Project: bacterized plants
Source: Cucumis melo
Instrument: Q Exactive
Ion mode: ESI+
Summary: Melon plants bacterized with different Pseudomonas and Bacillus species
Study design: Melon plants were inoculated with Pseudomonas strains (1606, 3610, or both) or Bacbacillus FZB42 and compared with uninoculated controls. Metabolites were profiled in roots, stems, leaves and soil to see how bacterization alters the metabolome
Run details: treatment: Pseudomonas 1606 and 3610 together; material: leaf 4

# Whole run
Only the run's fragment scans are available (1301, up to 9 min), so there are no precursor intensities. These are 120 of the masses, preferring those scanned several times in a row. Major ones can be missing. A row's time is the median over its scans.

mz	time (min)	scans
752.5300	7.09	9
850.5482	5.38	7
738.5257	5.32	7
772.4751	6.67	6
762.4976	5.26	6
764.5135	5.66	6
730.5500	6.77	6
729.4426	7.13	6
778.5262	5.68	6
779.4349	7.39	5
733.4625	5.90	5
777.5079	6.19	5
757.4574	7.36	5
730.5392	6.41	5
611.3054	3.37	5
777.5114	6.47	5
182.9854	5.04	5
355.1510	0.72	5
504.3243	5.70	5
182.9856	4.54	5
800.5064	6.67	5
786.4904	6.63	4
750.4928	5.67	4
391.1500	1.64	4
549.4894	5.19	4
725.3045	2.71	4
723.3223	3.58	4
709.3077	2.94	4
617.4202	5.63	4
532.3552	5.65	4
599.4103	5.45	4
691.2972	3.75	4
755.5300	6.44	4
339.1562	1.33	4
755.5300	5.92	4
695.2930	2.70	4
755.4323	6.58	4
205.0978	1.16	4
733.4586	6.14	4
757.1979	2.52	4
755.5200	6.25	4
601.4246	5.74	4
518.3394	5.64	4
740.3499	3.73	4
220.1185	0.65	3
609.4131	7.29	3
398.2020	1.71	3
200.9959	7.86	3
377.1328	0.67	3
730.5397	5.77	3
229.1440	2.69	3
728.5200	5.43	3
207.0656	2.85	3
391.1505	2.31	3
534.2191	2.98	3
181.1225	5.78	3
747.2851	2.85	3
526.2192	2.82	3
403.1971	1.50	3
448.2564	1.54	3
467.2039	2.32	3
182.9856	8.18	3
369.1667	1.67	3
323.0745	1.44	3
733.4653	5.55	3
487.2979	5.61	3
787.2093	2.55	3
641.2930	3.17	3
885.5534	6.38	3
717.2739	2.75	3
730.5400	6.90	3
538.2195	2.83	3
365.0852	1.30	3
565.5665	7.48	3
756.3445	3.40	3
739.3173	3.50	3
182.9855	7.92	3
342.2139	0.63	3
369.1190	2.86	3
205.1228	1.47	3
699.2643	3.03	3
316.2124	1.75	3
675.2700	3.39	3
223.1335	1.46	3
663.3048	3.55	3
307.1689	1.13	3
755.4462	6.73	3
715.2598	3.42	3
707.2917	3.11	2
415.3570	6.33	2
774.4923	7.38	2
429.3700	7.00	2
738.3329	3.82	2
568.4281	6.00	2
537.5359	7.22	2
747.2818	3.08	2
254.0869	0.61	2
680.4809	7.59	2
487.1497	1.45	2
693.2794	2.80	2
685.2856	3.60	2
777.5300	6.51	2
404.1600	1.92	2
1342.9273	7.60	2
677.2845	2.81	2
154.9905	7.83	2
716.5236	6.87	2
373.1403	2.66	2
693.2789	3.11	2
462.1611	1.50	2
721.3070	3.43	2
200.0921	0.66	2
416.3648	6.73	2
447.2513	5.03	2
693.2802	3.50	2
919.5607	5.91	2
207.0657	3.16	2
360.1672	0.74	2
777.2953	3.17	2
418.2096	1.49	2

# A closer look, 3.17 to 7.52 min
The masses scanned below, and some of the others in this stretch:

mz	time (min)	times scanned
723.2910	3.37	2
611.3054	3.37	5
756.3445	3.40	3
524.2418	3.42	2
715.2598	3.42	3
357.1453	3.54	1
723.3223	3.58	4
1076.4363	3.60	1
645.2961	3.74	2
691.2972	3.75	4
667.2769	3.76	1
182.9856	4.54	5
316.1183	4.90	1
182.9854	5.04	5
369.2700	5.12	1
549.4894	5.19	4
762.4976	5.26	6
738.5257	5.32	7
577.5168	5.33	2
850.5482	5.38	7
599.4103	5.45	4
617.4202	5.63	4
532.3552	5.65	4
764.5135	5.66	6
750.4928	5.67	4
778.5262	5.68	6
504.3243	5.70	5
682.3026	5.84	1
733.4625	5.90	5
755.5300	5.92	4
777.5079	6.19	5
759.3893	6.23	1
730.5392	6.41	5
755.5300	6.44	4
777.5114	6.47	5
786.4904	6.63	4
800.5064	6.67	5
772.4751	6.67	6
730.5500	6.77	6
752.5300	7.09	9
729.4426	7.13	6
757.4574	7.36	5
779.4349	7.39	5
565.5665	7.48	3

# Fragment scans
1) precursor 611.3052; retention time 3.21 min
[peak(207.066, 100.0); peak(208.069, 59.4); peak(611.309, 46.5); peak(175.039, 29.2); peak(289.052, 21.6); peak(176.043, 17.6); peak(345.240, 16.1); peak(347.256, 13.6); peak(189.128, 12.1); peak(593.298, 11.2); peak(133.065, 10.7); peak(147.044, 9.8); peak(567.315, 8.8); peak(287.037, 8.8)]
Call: Peaks explained: 289.052 C9H14NaO9+, 207.066 C11H11O4+, 175.039 C10H7O3+. Ion formula probably C29H48NaO12+. Confidence 0.63.

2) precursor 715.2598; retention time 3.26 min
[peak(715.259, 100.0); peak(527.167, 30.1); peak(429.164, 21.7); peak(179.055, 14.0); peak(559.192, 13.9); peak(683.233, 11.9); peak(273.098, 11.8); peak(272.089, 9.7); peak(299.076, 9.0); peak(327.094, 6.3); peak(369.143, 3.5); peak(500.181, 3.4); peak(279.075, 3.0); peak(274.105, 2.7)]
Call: Precursor loses CH4O to 683.233. Peaks explained: 683.233 C34H36N4NaO10+, 272.089 C13H15NNaO4+, 179.055 C6H11O6+. Ion formula probably C35H40N4NaO11+. Confidence 0.50.

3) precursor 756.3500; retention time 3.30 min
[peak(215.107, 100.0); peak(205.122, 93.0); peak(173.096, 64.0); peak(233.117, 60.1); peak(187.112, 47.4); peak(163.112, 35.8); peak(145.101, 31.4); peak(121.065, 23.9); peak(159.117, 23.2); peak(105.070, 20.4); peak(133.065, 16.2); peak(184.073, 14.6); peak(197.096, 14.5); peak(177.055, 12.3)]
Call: Low-mass fragments fit 163.112 C11H15O+, 159.117 C12H15+, 145.101 C11H13+, 121.065 C8H9O+, 105.070 C8H9+. Ranked ion formulas (unconfirmed): C29H58NO21+ 0.36. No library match.

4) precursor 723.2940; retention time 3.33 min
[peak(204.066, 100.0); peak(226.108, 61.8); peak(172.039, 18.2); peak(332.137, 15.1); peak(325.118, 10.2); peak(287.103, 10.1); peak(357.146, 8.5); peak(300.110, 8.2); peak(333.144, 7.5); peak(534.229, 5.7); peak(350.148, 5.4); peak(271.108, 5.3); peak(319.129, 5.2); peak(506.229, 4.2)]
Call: Ranked ion formulas (unconfirmed): C29H47N4O17+ 0.11. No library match.

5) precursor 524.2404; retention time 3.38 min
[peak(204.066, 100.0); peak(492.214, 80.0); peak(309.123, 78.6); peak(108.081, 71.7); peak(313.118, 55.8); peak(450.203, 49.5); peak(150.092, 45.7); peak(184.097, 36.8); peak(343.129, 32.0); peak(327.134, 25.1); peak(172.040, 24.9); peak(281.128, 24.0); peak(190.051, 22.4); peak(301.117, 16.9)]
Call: Precursor loses CH4O to 492.214. Low-mass fragments fit 150.092 C9H12NO+, 108.081 C7H10N+. Ranked ion formulas (unconfirmed): C28H34N3O7+ 0.35. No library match.

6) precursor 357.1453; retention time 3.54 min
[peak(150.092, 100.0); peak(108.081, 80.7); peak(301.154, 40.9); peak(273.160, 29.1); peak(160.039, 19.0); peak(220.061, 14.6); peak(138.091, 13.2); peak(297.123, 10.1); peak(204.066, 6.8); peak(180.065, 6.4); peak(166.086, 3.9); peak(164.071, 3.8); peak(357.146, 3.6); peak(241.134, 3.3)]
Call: Peaks explained: 301.154 C17H21N2O3+, 273.160 C16H21N2O2+, 220.061 C11H10NO4+, 160.039 C9H6NO2+, 150.092 C9H12NO+, 108.081 C7H10N+. Ion formula probably C19H21N2O5+. Confidence 0.51.

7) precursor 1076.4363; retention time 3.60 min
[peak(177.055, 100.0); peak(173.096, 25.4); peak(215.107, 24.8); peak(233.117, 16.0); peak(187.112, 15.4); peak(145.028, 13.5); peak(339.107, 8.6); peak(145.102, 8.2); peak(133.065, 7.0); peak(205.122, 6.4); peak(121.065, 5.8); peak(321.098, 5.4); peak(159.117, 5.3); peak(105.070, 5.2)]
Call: Low-mass fragments fit 159.117 C12H15+, 145.102 C11H13+, 121.065 C8H9O+, 105.070 C8H9+. Formula: undetermined. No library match.

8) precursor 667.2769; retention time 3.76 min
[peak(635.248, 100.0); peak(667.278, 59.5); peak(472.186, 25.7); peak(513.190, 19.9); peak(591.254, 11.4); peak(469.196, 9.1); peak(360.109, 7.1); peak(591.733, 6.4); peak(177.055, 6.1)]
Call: Peaks explained: 635.248 C34H36N4NaO7+, 360.109 C18H18NO7+, 177.055 C10H9O3+. C35H40N4NaO8+; most likely C35H40N4O8 as [M+Na]+. No structure assigned. Confidence 0.92. Class: Tetrapyrroles and derivatives.
Ranked candidates for C35H40N4O8 [M+Na]+:
25% C=CC1=C(C)C(Cc2[nH]c(C3c4[nH]c(Cc5[nH]c(C=O)c(C)c5CCO)c(C)c4C(=O)C3C(=O)OC)c(CCC(=O)O)c2C)NC1=O
75% not listed

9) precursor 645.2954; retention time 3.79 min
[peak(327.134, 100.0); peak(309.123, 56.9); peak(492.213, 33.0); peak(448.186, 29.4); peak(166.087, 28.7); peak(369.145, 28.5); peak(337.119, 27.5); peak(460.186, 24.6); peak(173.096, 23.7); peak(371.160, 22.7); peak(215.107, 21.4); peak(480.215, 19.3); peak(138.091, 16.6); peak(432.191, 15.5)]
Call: Appears at about the same time as scan 8, and the two masses fit one molecule, C35H40N4O8, as [M+Na]+ there and [M+H]+ here. Assigned ions: 492.213 C27H30N3O6+, 448.186 C25H26N3O5+, 327.134 C18H19N2O4+, 309.123 C18H17N2O3+. Tentatively C=CC1=C(C)C(CC2=NC(=C3c4[nH]c(Cc5[nH]c(C=O)c(C)c5CCO)c(C)c4C(=O)C3C(=O)OC)C(CCC(=O)O)C2C)NC1=O or a related isomer (C35H40N4O8, [M+H]+). Confidence 0.51. Class: Tetrapyrroles and derivatives.
Ranked candidates for C35H40N4O8 [M+H]+:
30% C=CC1=C(C)C(CC2=NC(=C3c4[nH]c(Cc5[nH]c(C=O)c(C)c5CCO)c(C)c4C(=O)C3C(=O)OC)C(CCC(=O)O)C2C)NC1=O
70% not listed

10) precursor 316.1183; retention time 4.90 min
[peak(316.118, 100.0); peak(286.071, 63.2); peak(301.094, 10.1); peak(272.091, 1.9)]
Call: C17H18NO5+; most likely C17H17NO5 as [M+H]+. No structure assigned. Confidence 0.86.
Ranked candidates for C17H17NO5 [M+H]+:
26% citpressine II, COc1cc(O)c2c(=O)c3ccc(OC)c(OC)c3n(C)c2c1
5% 1,3-dihydroxy-4,5-dimethoxy-6,10-dimethylacridin-9-one, COc1c(C)ccc2c(=O)c3c(O)cc(O)c(OC)c3n(C)c12
4% COc1ccc2c([nH]c3c(OC)cc4c(c32)OCCO4)c1OC
65% not listed

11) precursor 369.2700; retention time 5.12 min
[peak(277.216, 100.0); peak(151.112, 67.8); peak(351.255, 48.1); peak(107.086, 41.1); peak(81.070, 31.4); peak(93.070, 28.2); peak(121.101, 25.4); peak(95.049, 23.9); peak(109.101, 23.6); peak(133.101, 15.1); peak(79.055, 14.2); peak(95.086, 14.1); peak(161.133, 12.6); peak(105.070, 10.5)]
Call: Low-mass fragments fit 151.112 C10H15O+, 121.101 C9H13+, 107.086 C8H11+, 93.070 C7H9+, 81.070 C6H9+. Formula: undetermined. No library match.

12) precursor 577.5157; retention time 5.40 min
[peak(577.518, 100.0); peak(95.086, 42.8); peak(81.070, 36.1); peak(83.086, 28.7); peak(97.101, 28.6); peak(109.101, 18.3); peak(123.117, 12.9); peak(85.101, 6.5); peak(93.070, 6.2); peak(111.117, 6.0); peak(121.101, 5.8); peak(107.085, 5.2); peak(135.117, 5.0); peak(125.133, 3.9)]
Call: Low-mass fragments fit 109.101 C8H13+, 97.101 C7H13+, 95.086 C7H11+, 83.086 C6H11+, 81.070 C6H9+. Formula: undetermined. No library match.

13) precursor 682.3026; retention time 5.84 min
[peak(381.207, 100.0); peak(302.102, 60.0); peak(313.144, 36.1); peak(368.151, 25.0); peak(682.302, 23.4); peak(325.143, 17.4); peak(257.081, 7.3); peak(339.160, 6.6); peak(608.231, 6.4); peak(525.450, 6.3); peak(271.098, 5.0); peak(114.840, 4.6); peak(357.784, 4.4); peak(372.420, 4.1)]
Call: Ranked ion formulas (unconfirmed): C40H44NO9+ 0.58. The first would be C40H43NO9 as [M+H]+. If C40H44NO9+: fragments: 381.207 C24H29O4+, 368.151 C21H22NO5+, 313.144 C19H21O4+, 302.102 C16H16NO5+. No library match.

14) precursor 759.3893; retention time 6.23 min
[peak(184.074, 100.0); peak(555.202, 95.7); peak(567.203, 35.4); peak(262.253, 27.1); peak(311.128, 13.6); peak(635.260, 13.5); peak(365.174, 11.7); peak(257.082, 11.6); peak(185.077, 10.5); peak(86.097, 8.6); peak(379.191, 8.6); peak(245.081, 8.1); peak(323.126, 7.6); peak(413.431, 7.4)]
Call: Low-mass fragments fit 86.097 C5H12N+. Formula: undetermined. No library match.

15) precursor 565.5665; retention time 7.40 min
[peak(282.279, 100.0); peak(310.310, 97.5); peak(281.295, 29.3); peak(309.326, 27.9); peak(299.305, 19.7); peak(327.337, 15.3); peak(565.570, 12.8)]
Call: Likely N-[2-(hexadecanoylamino)ethyl]octadecanamide, CCCCCCCCCCCCCCCCCC(=O)NCCNC(=O)CCCCCCCCCCCCCCC or a close isomer (C36H72N2O2, [M+H]+). Confidence 0.73. Class: Fatty Acyls.

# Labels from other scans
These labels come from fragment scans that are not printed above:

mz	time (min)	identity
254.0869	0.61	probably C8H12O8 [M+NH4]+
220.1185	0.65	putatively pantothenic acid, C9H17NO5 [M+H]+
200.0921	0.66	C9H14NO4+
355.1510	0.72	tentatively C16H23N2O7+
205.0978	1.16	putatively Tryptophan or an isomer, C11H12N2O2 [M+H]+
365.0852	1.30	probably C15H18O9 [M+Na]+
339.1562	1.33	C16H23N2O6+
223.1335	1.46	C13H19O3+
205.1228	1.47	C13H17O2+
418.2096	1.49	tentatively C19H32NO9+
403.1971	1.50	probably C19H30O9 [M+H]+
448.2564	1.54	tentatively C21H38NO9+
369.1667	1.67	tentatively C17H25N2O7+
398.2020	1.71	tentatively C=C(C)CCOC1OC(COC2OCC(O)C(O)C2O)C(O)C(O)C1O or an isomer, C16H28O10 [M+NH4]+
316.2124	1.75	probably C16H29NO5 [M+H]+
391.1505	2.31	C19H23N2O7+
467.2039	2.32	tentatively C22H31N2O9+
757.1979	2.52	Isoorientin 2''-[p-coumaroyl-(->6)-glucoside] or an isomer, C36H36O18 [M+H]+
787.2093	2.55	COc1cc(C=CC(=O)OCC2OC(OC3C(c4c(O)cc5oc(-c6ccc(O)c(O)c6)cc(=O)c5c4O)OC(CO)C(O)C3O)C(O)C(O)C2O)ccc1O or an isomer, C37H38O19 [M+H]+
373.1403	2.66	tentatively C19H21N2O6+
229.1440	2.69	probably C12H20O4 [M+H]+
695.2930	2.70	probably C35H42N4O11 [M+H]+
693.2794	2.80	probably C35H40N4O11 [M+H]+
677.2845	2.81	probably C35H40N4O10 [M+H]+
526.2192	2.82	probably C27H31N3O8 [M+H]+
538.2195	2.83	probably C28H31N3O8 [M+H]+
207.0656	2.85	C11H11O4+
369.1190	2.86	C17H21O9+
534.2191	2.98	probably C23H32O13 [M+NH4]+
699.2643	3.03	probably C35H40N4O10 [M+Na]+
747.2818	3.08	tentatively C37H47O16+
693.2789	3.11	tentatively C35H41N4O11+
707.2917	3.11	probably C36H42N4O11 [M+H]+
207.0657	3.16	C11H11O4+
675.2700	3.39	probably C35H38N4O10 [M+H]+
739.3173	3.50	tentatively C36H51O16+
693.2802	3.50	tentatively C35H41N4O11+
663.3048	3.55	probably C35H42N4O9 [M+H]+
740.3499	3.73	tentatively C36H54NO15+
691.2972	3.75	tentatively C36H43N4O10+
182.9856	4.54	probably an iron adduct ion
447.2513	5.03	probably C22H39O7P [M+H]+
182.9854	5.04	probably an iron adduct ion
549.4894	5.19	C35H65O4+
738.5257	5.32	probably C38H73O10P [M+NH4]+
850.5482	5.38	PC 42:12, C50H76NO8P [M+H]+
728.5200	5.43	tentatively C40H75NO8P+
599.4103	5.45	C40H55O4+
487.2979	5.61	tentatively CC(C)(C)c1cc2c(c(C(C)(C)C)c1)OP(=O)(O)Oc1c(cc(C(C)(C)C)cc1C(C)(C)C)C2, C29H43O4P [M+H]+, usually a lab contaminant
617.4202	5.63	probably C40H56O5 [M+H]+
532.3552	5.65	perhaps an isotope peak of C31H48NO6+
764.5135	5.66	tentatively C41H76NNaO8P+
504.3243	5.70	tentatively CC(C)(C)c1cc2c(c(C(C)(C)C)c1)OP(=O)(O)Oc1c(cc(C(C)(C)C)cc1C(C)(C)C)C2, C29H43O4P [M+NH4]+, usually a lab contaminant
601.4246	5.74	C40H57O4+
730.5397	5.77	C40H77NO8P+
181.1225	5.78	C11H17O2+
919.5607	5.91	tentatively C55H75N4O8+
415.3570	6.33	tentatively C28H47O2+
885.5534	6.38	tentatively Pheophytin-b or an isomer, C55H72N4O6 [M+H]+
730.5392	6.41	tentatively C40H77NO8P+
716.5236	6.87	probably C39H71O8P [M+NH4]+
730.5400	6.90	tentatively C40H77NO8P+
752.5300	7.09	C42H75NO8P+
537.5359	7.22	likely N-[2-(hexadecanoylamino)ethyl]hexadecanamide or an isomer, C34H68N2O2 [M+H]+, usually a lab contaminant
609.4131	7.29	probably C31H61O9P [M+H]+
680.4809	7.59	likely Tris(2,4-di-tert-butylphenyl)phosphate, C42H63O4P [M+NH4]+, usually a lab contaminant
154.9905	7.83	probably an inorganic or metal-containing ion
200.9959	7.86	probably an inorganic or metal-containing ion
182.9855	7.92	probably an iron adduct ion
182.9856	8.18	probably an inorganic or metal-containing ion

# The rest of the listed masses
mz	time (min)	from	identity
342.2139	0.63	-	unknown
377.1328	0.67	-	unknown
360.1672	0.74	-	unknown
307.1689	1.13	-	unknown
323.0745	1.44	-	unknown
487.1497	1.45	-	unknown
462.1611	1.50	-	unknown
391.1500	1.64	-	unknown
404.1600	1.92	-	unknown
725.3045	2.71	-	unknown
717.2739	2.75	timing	probably [M+Na]+ of the molecule that gives 695.2930 (C35H42N4O11)
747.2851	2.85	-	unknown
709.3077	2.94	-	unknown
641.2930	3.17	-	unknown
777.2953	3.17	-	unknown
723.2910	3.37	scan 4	unknown
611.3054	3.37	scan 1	tentatively C29H48NaO12+
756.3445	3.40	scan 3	unknown
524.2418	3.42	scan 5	unknown
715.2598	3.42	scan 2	tentatively C35H40N4NaO11+
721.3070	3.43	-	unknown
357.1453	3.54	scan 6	tentatively C19H21N2O5+
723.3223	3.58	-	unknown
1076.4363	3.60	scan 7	unknown
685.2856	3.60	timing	probably [M+Na]+ of the molecule that gives 663.3048 (C35H42N4O9)
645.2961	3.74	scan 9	tentatively C=CC1=C(C)C(CC2=NC(=C3c4[nH]c(Cc5[nH]c(C=O)c(C)c5CCO)c(C)c4C(=O)C3C(=O)OC)C(CCC(=O)O)C2C)NC1=O or an isomer, C35H40N4O8 [M+H]+
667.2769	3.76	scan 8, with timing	probably [M+Na]+ of the molecule that gives 645.2961 (C35H40N4O8)
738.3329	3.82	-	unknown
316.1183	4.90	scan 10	probably C17H17NO5 [M+H]+
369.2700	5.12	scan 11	unknown
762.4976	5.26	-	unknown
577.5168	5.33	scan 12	unknown
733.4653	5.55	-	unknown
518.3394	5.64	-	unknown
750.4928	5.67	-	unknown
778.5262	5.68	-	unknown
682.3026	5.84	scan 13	unknown
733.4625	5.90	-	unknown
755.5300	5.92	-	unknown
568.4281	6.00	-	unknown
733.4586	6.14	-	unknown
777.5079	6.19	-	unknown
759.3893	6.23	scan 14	unknown
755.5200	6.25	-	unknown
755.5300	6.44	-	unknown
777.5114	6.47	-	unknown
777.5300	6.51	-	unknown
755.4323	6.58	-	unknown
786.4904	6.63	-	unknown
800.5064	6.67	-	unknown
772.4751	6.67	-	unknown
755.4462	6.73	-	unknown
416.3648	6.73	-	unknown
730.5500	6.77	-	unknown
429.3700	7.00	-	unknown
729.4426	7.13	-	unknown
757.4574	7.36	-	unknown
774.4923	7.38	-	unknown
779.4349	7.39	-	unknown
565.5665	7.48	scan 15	likely N-[2-(hexadecanoylamino)ethyl]octadecanamide or an isomer, C36H72N2O2 [M+H]+, usually a lab contaminant
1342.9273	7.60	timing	probably [2M+NH4]+ of the molecule that gives 680.4809 (likely Tris(2,4-di-tert-butylphenyl)phosphate), usually a lab contaminant

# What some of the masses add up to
- At 2.70 min, 2 masses probably come from one molecule, C35H42N4O11: 695.2930 [M+H]+ and 717.2739 [M+Na]+.
- At 3.55 min, 2 masses probably come from one molecule, C35H42N4O9: 663.3048 [M+H]+ and 685.2856 [M+Na]+.
- At 3.74 min, 2 masses probably come from one molecule, tentatively C=CC1=C(C)C(CC2=NC(=C3c4[nH]c(Cc5[nH]c(C=O)c(C)c5CCO)c(C)c4C(=O)C3C(=O)OC)C(CCC(=O)O)C2C)NC1=O or an isomer (C35H40N4O8): 645.2961 [M+H]+ and 667.2769 [M+Na]+.
- At 7.59 min, 2 masses probably come from one molecule, likely Tris(2,4-di-tert-butylphenyl)phosphate (C42H63O4P), usually a lab contaminant: 680.4809 [M+NH4]+ and 1342.9273 [2M+NH4]+.